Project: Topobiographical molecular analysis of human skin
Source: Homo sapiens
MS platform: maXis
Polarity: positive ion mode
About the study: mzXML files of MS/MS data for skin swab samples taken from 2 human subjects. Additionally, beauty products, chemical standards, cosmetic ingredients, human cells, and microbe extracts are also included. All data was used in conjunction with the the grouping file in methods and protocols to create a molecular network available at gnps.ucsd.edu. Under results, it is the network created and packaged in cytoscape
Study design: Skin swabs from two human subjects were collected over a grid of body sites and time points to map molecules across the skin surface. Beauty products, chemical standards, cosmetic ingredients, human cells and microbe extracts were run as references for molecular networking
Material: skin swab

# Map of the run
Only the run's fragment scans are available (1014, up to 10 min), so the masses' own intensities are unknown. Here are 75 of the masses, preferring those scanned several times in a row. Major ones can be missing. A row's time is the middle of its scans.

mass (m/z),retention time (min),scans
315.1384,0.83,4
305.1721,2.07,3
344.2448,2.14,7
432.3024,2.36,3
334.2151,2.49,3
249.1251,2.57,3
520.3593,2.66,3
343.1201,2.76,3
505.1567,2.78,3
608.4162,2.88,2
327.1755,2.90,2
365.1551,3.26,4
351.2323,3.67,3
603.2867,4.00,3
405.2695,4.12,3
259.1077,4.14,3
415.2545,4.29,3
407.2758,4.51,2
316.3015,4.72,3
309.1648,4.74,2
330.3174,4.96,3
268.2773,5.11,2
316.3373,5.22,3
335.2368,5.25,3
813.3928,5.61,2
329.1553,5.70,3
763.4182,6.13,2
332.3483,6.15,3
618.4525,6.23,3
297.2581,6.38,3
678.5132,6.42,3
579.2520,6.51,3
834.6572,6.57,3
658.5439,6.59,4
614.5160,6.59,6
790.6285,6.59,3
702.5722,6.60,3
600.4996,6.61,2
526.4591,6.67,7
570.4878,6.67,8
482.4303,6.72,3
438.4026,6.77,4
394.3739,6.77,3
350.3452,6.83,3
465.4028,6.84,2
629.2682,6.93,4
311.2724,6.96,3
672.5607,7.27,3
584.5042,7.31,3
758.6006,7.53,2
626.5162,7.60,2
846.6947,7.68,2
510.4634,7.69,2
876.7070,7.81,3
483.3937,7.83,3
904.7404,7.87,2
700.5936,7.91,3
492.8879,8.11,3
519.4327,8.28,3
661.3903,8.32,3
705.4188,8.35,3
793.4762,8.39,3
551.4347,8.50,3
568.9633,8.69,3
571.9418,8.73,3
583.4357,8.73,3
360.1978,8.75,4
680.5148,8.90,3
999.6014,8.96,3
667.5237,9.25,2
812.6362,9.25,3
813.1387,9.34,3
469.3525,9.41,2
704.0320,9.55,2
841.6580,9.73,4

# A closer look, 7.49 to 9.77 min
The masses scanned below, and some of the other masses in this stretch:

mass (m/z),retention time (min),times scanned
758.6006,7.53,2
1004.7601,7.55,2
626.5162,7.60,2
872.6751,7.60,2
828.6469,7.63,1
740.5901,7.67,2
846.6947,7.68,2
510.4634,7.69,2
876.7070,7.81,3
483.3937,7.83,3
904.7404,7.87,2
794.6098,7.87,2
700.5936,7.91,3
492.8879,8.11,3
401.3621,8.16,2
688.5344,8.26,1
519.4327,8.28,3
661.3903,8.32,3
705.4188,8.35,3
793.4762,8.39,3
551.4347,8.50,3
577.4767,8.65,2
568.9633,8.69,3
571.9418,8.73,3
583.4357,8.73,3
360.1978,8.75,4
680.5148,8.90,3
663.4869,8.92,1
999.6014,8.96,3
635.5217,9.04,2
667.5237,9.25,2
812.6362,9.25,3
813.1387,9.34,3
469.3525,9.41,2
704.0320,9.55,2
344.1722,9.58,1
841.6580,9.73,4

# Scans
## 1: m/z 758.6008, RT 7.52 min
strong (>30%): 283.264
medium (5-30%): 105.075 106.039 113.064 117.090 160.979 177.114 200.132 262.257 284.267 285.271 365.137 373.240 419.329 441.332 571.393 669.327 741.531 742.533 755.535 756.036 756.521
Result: Tentatively the lipid PE 38:0 (C43H86NO8P, [M+H-H2O]+). This scan alone may not settle the call.
Peak formulas, by exact mass: m/z 441.332 C22H50O6P+; m/z 419.329 C23H48O4P+; m/z 283.264 C18H35O2+; m/z 117.090 C6H13O2+

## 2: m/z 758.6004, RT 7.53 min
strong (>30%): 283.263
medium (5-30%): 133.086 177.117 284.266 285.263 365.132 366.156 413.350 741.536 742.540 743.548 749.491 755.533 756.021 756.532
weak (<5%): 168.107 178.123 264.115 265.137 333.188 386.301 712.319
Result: Tentatively the lipid PE 38:0 (C43H86NO8P, [M+H-H2O]+). This scan alone may not settle the call.
Peak formulas, by exact mass: m/z 386.301 C25H40NO2+; m/z 283.263 C18H35O2+; m/z 178.123 C11H16NO+

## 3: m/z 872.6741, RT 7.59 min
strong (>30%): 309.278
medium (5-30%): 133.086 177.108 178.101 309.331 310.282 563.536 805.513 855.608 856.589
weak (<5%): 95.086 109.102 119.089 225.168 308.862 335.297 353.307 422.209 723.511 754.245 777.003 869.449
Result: Ion formula probably C49H95NO9P+. This ion alone may not settle the call.
Peak formulas, by exact mass: m/z 563.536 C37H71O3+; m/z 309.278 C20H37O2+; m/z 109.102 C8H13+; m/z 95.086 C7H11+

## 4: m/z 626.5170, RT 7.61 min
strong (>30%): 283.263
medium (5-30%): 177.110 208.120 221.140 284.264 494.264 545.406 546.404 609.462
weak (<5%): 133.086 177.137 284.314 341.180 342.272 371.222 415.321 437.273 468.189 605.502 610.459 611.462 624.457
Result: Ion formula probably C33H72NO9+.
Candidates for C33H68O9 [M+NH4]+, with the chance of each: 0.25 CCCCCCCCCCCCCCCCCOCCOCCOCCOCCOCCOCCOCCOCCO; 0.03 CCCCCCCCCCCCCCCCOCCOCCOCCOCCOCCOCCOCCOCCOC; 0.72 other
Peak formulas, by exact mass: m/z 371.222 C16H35O9+; m/z 341.180 C14H29O9+; m/z 283.263 C18H35O2+

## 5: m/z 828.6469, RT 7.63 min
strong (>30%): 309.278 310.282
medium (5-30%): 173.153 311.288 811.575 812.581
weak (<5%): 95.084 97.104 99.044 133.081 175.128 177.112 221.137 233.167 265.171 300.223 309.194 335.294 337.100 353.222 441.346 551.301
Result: Ion formula probably C47H91NO8P+.
Peak formulas, by exact mass: m/z 309.278 C20H37O2+; m/z 173.153 C10H21O2+

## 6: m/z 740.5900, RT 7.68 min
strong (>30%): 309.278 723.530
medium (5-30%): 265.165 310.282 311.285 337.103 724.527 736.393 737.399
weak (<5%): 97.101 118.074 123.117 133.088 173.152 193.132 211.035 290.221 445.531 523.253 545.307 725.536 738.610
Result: Ion formula probably C43H83NO6P+. This ion alone may not settle the call.
Peak formulas, by exact mass: m/z 309.278 C20H37O2+; m/z 173.152 C10H21O2+; m/z 123.117 C9H15+

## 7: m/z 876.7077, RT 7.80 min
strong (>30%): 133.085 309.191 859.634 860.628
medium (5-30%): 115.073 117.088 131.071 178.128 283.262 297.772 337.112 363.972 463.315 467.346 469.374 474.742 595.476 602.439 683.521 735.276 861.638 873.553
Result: Ion formula probably C56H94NO6+. This scan alone may not settle the call.

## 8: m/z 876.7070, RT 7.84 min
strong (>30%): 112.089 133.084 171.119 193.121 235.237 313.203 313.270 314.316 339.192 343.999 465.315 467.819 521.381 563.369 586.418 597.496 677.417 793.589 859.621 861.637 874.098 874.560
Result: Ion formula probably C56H94NO6+.
Peak formulas, by exact mass: m/z 597.496 C43H65O+; m/z 563.369 C36H51O5+; m/z 521.381 C31H53O6+; m/z 339.192 C22H27O3+; m/z 313.270 C19H37O3+; m/z 193.121 C12H17O2+

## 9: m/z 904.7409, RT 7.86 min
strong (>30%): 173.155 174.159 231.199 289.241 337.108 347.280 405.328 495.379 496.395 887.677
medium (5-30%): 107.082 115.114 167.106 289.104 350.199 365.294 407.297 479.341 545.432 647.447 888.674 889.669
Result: Ion formula probably C58H98NO6+.
Peak formulas, by exact mass: m/z 545.432 C38H57O2+; m/z 495.379 C33H51O3+; m/z 289.104 C16H17O5+; m/z 173.155 C10H21O2+; m/z 167.106 C10H15O2+

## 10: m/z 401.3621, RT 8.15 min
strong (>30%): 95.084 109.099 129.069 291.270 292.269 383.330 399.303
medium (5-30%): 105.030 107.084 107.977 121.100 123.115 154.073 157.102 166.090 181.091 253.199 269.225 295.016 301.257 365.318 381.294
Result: Ion formula probably C24H49O4+. This ion alone may not settle the call.

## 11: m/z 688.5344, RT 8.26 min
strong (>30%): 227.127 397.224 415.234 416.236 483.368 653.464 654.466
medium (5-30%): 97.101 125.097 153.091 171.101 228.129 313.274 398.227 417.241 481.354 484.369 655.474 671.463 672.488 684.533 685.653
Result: Ion formula probably C38H74NO9+. Some main peaks are unassigned, so the spectrum may be mixed.

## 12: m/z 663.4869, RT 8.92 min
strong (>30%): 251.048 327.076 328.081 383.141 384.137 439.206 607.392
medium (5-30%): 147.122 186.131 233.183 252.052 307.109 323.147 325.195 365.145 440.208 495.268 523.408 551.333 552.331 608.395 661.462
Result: Ion formula probably C36H68N2NaO7+. This spectrum alone may not be enough to confirm it.

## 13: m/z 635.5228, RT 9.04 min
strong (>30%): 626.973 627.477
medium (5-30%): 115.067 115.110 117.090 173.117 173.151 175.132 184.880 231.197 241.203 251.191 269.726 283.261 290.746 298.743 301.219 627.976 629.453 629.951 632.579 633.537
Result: Ion formula probably C39H71O6+. This scan alone may not settle the call.

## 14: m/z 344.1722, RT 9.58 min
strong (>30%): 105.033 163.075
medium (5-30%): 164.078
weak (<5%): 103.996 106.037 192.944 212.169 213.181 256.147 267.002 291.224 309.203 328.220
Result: Ion formula probably C16H26NO7+.
Peak formulas, by exact mass: m/z 163.075 C10H11O2+; m/z 105.033 C7H5O+

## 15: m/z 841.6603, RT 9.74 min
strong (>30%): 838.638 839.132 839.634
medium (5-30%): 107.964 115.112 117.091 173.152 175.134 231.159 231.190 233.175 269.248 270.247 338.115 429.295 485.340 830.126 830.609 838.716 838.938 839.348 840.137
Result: Ion formula probably C52H89O8+.

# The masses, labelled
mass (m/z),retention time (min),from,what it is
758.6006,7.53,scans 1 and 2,"tentatively PE 38:0, C43H86NO8P [M+H-H2O]+"
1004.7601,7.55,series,"likely an ethoxylated polymer, one of a series 44.026 Da apart in neutral mass"
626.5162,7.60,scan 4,tentatively C33H72NO9+
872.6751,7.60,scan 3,"tentatively C49H95NO9P+, in a PEG-type series, so probably a contaminant"
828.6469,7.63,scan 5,"tentatively C47H91NO8P+, in a PEG-type series, so probably a contaminant"
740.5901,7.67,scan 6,"tentatively C43H83NO6P+, in a PEG-type series, so probably a contaminant"
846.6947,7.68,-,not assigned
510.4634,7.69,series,"likely an ethoxylated polymer, one of a series 44.026 Da apart in neutral mass"
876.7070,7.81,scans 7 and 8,tentatively C56H94NO6+
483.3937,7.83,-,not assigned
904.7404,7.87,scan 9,tentatively C58H98NO6+
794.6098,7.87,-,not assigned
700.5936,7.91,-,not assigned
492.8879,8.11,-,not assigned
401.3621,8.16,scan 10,tentatively C24H49O4+
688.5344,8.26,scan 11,tentatively C38H74NO9+ (the spectrum may be mixed)
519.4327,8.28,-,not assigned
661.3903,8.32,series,"likely an ethoxylated polymer, one of a series 44.026 Da apart in neutral mass"
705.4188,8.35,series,"likely an ethoxylated polymer, one of a series 44.026 Da apart in neutral mass"
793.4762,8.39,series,"likely an ethoxylated polymer, one of a series 44.026 Da apart in neutral mass"
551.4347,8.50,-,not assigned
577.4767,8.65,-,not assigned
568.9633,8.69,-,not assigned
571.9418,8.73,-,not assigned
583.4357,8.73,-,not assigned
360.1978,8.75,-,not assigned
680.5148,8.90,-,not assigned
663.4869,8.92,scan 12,tentatively C36H68N2NaO7+
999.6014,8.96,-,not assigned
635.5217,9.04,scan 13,tentatively C39H71O6+
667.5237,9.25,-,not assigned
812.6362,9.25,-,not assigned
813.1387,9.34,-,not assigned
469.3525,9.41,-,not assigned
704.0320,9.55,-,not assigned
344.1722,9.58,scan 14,tentatively C16H26NO7+
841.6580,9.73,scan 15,tentatively C52H89O8+